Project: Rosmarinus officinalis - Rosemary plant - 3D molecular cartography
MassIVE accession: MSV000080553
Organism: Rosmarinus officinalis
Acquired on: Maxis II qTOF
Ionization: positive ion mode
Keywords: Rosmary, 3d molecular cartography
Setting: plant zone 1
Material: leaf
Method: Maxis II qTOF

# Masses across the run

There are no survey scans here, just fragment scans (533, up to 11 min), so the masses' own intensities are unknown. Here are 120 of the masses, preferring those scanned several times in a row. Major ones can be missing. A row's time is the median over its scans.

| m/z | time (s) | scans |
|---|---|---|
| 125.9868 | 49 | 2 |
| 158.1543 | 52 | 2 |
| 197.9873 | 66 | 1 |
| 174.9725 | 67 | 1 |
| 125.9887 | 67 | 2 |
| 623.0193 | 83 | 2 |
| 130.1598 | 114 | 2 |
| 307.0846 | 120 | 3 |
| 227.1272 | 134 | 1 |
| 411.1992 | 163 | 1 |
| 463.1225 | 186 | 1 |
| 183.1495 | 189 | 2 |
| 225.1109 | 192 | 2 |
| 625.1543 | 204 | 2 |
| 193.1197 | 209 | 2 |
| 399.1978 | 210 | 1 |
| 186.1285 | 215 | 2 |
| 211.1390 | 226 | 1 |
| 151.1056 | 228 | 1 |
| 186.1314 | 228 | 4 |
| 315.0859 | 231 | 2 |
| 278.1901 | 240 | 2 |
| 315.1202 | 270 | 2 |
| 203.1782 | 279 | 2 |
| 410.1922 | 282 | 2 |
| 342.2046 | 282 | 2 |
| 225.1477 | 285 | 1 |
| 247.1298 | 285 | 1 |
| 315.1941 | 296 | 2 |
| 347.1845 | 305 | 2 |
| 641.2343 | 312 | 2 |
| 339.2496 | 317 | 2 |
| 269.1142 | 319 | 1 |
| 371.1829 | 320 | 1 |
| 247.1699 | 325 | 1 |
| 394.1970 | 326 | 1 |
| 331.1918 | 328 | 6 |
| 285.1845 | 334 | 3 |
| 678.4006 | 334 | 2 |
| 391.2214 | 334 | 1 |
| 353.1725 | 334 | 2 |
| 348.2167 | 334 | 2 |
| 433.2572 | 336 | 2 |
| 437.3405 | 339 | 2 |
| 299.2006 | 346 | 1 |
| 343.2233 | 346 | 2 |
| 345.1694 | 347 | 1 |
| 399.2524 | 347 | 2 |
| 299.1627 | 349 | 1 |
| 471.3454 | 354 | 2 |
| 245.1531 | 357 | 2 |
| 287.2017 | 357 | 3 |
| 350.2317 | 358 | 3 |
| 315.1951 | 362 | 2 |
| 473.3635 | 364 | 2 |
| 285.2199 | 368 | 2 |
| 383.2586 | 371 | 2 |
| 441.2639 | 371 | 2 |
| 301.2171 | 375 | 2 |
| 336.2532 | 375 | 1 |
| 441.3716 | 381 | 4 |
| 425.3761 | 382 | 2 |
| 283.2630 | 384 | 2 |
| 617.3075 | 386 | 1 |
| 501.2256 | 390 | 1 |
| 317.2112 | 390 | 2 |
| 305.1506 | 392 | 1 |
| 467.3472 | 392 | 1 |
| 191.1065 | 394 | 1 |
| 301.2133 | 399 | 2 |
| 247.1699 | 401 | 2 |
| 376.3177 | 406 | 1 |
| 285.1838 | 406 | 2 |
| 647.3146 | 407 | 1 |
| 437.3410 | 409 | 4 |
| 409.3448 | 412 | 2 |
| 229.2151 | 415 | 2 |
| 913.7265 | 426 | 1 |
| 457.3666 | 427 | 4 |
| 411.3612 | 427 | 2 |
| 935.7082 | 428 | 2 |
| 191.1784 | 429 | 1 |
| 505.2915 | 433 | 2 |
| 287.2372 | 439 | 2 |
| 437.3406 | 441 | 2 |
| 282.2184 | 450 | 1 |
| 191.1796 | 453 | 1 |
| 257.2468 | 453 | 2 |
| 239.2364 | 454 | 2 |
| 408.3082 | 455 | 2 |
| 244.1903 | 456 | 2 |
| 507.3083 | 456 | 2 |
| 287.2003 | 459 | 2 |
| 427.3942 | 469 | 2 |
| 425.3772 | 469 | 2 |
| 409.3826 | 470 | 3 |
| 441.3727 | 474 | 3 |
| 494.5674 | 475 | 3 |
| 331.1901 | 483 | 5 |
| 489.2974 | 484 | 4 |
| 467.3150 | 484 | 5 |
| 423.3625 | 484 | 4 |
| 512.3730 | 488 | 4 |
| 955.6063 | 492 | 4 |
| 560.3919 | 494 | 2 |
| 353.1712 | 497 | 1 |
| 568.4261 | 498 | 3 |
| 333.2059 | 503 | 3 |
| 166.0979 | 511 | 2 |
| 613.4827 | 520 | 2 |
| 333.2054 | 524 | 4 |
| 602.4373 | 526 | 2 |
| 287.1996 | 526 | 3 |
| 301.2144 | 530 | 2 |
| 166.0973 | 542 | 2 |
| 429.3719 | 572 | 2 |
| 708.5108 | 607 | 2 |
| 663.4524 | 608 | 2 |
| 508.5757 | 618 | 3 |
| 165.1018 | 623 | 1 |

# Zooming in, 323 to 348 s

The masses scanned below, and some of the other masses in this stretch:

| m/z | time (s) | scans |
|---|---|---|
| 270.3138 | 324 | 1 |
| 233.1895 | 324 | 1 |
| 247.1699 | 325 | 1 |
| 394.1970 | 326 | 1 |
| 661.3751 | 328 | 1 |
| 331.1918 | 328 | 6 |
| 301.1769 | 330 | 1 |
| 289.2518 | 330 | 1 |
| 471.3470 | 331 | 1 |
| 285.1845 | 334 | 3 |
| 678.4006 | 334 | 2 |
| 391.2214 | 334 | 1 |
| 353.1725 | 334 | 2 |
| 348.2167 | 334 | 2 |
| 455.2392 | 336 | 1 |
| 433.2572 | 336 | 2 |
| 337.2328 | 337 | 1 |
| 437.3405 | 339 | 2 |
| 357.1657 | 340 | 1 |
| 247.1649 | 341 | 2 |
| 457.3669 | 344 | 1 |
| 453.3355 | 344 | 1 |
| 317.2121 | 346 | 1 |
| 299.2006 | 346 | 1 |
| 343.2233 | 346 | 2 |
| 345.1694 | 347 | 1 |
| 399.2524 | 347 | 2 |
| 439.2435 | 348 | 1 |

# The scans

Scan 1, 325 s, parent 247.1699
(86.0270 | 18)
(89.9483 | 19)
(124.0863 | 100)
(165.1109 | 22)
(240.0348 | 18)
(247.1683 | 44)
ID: Tentative composition C16H23O2+. A better scan would help confirm this. Much of the strong signal is not assigned to this ion.

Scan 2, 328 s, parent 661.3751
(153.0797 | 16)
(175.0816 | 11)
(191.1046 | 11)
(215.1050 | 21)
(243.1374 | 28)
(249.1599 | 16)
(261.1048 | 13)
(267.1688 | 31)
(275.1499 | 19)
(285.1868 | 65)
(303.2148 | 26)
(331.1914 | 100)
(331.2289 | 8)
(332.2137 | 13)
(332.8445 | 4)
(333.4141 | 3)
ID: Tentative composition C40H53O8+.
Assigned peaks: 332.2137 C24H28O+•; 331.2289 C21H31O3+; 331.1914 C20H27O4+; 303.2148 C16H31O5+; 285.1868 C19H25O2+; 275.1499 C13H23O6+; 243.1374 C16H19O2+; 215.1050 C14H15O2+

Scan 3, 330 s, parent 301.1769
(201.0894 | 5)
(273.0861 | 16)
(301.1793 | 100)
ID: Tentative composition C17H26NaO3+. Another ion of the same compound would help confirm this.

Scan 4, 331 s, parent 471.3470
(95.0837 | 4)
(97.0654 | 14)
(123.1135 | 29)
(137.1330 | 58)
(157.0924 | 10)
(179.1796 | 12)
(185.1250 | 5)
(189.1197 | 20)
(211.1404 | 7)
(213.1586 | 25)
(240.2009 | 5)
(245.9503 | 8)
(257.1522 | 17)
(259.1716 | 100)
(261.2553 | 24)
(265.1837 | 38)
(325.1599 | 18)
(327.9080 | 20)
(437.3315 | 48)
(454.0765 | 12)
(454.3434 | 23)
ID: Tentative composition C30H47O4+.

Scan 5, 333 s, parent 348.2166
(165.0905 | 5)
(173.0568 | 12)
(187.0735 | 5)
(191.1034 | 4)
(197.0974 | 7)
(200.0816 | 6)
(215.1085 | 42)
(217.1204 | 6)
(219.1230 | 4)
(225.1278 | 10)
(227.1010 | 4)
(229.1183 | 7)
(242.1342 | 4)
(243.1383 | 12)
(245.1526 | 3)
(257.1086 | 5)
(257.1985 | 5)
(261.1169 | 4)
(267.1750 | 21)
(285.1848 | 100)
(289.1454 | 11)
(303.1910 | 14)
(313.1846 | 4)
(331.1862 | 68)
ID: The ion is C20H30NO4+. Another ion of the same compound would help confirm this.
Assigned peaks: 289.1454 C17H21O4+ (loss of C3H9N); 285.1848 C19H25O2+ (loss of CH5NO2); 267.1750 C19H23O+; 243.1383 C16H19O2+; 217.1204 C14H17O2+; 165.0905 C10H13O2+

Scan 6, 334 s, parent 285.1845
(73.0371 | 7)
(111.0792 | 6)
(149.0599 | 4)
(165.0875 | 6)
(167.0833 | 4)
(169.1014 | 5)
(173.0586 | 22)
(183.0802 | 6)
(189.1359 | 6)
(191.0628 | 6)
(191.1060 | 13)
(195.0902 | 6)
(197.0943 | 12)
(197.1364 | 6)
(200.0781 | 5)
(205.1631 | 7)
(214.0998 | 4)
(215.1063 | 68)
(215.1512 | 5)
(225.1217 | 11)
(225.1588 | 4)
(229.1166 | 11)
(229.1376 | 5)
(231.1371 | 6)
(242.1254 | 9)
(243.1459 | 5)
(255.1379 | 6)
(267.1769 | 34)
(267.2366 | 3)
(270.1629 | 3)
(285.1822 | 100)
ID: The ion is C19H25O2+. Possibly formed in the source.
Assigned peaks: 285.1822 C19H25O2+ precursor; 255.1379 C17H19O2+ (loss of C2H6); 231.1371 C15H19O2+ (loss of C4H6); 215.1063 C14H15O2+ (loss of C5H10); 191.1060 C12H15O2+ (loss of C7H10); 183.0802 C13H11O+; 173.0586 C11H9O2+; 169.1014 C13H13+; 149.0599 C9H9O2+; 111.0792 C7H11O+

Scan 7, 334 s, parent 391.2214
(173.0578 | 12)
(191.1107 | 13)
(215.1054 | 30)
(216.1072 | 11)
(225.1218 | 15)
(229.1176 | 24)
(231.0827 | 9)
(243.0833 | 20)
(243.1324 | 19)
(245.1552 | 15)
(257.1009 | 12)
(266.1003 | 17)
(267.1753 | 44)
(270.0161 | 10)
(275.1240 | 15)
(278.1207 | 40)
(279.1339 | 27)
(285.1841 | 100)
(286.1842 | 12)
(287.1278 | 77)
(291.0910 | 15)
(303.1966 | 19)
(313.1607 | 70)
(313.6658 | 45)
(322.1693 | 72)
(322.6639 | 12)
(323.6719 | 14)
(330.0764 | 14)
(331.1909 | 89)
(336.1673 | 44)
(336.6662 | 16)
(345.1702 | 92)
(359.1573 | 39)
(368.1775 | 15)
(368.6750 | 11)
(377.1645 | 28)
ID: Candidate ion formulas, none certain: C21H31N2O5+, score 0.11.

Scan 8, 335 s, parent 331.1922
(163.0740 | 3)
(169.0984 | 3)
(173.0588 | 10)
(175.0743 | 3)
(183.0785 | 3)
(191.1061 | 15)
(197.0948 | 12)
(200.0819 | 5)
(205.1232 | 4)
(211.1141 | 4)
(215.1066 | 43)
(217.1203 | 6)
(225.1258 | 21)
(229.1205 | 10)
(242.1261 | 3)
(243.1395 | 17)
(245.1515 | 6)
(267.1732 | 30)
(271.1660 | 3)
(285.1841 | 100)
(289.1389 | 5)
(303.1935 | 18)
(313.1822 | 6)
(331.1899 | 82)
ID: C20H26O4, seen as [M+H]+. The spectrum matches carnosol, C1(=O)OC2CC3C(C)(C)CCCC13c1c2cc(C(C)C)c(O)c1O (MSI level 2). Belongs to Prenol lipids.
Assigned peaks: 331.1899 C20H27O4+ precursor; 303.1935 C19H27O3+ (loss of CO); 285.1841 C19H25O2+ (loss of CH2O2); 267.1732 C19H23O+ (loss of CH2O2 + H2O); 245.1515 C16H21O2+ (loss of C4H6O2); 243.1395 C16H19O2+ (loss of C4H8O2); 229.1205 C15H17O2+; 225.1258 C16H17O+; 215.1066 C14H15O2+; 205.1232 C13H17O2+; 197.0948 C14H13O+; 191.1061 C12H15O2+; 173.0588 C11H9O2+; 163.0740 C10H11O2+

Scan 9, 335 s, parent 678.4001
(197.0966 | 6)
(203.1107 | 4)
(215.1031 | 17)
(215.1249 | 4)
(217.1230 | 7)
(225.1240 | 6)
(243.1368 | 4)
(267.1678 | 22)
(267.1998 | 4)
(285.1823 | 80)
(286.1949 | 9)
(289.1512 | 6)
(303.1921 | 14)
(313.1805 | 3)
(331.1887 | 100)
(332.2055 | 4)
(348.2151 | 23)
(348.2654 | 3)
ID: [2M+NH4]+ of C20H26O4; a weak lead is Carnosol, CC(C)c1cc2c(c(O)c1O)C13CCCC(C)(C)C1CC2OC3=O or something close to it. Class: Prenol lipids. Another ion of the same compound would help confirm this.
Assigned peaks: 348.2151 C20H30NO4+; 331.1887 C20H27O4+; 217.1230 C14H17O2+; 197.0966 C14H13O+

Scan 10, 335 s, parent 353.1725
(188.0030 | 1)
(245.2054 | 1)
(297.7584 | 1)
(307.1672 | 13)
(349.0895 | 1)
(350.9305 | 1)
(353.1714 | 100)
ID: Comes out with scan 9, and the two masses fit one molecule, C20H26O4, as [2M+NH4]+ there and [M+Na]+ here. The ion is then C20H26NaO4+.
Assigned peaks: 353.1714 C20H26NaO4+ precursor; 307.1672 C19H24NaO2+ (loss of CH2O2)

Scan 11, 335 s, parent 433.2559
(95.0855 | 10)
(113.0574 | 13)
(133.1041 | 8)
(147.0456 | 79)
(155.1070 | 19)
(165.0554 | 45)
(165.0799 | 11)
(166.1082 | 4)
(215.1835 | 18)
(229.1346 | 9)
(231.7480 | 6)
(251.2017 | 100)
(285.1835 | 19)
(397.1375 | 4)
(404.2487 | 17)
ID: Tentative composition C25H37O6+. A better scan would help confirm this.
Assigned peaks: 285.1835 C19H25O2+; 251.2017 C16H27O2+; 165.0554 C9H9O3+; 155.1070 C9H15O2+; 95.0855 C7H11+

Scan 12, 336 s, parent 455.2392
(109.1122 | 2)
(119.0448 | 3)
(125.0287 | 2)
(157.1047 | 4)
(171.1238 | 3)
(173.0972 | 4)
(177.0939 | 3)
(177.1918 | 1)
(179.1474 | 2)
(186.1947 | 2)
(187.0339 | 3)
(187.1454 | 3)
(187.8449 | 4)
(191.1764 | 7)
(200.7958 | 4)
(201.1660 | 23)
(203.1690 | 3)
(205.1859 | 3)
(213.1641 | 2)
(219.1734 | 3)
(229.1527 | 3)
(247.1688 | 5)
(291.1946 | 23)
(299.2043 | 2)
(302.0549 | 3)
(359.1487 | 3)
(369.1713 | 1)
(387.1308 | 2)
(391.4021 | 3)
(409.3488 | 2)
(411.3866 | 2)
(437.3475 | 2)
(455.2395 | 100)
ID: Tentative composition C25H36NaO6+. A better scan would help confirm this.

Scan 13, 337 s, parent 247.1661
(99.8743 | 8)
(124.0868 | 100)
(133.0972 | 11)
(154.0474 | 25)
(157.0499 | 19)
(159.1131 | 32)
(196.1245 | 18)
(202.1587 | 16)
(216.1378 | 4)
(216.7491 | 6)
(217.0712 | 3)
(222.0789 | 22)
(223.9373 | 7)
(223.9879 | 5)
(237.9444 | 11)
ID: Tentative composition C12H19N6+. A better scan would help confirm this. Much of the strong signal is not assigned to this ion.

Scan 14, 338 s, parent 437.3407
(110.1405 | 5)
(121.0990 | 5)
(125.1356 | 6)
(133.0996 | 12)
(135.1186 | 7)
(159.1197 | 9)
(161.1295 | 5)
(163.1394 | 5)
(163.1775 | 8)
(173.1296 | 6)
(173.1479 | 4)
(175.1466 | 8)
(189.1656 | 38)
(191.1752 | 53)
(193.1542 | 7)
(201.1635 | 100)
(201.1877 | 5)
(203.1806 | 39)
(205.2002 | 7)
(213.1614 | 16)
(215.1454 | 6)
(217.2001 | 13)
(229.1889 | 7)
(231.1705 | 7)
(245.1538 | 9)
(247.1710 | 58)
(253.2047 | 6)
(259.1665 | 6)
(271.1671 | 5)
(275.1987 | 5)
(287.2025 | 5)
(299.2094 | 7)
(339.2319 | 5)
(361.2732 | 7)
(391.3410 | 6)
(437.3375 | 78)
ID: The ion is C30H45O2+. A better scan would help confirm this.

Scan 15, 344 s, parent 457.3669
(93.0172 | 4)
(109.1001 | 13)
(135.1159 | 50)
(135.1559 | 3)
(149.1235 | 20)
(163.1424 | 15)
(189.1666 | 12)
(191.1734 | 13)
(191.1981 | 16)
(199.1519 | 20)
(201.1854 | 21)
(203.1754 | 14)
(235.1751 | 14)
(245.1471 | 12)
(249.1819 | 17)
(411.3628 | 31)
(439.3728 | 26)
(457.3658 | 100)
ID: The ion is C30H49O3+.

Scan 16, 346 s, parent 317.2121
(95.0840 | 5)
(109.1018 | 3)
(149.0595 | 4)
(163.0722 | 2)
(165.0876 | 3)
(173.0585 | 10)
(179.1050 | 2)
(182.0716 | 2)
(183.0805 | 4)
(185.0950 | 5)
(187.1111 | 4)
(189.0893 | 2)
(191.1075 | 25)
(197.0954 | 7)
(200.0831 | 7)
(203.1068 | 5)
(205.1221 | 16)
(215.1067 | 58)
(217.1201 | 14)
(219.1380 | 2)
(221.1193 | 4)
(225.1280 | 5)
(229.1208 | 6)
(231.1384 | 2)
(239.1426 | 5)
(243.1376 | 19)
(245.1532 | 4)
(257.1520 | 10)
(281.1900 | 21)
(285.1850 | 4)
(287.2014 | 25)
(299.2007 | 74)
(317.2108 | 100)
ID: Tentative composition C20H29O3+.
Assigned peaks: 317.2108 C20H29O3+ precursor; 299.2007 C20H27O2+ (loss of H2O); 287.2014 C19H27O2+ (loss of CH2O); 285.1850 C19H25O2+ (loss of CH4O); 281.1900 C20H25O+ (loss of 2 H2O); 257.1520 C17H21O2+ (loss of C3H8O); 245.1532 C16H21O2+ (loss of C4H8O); 243.1376 C16H19O2+ (loss of C4H10O); 239.1426 C17H19O+; 229.1208 C15H17O2+ (loss of C5H12O); 215.1067 C14H15O2+; 205.1221 C13H17O2+; 203.1068 C13H15O2+; 200.0831 C13H12O2+•; 191.1075 C12H15O2+; 187.1111 C13H15O+; 185.0950 C13H13O+; 173.0585 C11H9O2+; 149.0595 C9H9O2+

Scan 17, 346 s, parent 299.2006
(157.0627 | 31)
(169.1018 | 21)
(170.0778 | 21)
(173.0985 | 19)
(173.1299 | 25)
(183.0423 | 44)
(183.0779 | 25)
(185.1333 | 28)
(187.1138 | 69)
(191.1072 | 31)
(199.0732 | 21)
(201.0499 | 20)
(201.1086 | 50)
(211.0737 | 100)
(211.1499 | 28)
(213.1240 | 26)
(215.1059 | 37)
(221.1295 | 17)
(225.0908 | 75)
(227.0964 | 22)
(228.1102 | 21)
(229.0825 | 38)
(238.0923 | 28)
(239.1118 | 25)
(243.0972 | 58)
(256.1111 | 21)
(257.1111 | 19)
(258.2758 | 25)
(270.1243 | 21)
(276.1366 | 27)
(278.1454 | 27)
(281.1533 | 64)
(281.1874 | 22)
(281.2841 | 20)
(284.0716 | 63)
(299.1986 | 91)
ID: Tentative composition C20H27O2+. Much of the strong signal is not assigned to this ion.

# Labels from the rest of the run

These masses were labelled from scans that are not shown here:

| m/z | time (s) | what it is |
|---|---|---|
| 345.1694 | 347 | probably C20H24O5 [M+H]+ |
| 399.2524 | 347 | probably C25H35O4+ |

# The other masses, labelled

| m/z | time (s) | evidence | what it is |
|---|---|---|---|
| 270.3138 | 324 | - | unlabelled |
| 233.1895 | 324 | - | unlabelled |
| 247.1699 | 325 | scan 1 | tentatively C16H23O2+ (the spectrum may be mixed) |
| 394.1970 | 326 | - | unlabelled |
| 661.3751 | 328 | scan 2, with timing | probably [2M+H]+ of the molecule that gives 331.1918 (putatively carnosol) |
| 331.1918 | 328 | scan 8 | putatively carnosol, C20H26O4 [M+H]+ |
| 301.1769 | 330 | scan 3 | tentatively C17H26NaO3+ |
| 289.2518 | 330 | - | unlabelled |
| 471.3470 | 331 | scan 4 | tentatively C30H47O4+ |
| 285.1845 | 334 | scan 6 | C19H25O2+ |
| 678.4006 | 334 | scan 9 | tentatively Carnosol or an isomer, C20H26O4 [2M+NH4]+ |
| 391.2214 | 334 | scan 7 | unlabelled |
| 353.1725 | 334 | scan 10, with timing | probably [M+Na]+ of the molecule that gives 678.4006 (tentatively Carnosol or an isomer) |
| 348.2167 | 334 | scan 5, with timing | probably [M+NH4]+ of the molecule that gives 678.4006 (tentatively Carnosol or an isomer) |
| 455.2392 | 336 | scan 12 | tentatively C25H36NaO6+ |
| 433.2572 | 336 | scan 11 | tentatively C25H37O6+ |
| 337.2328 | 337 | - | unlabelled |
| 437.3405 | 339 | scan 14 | probably C30H45O2+ |
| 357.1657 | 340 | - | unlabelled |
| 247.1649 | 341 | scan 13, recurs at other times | tentatively C12H19N6+ (the spectrum may be mixed) (perhaps background, or a peak's tail) |
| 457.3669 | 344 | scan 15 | probably C30H49O3+ |
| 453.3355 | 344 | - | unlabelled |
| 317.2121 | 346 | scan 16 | tentatively C20H29O3+ |
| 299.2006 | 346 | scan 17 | tentatively C20H27O2+ (the spectrum may be mixed) |
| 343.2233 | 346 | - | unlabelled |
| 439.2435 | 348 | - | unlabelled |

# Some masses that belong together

- At 328 s, 2 masses probably come from one molecule, putatively carnosol (C20H26O4): 331.1918 [M+H]+ and 661.3751 [2M+H]+.
- At 334 s, 3 masses probably come from one molecule, tentatively Carnosol or an isomer (C20H26O4): 678.4006 [2M+NH4]+, 353.1725 [M+Na]+ and 348.2167 [M+NH4]+.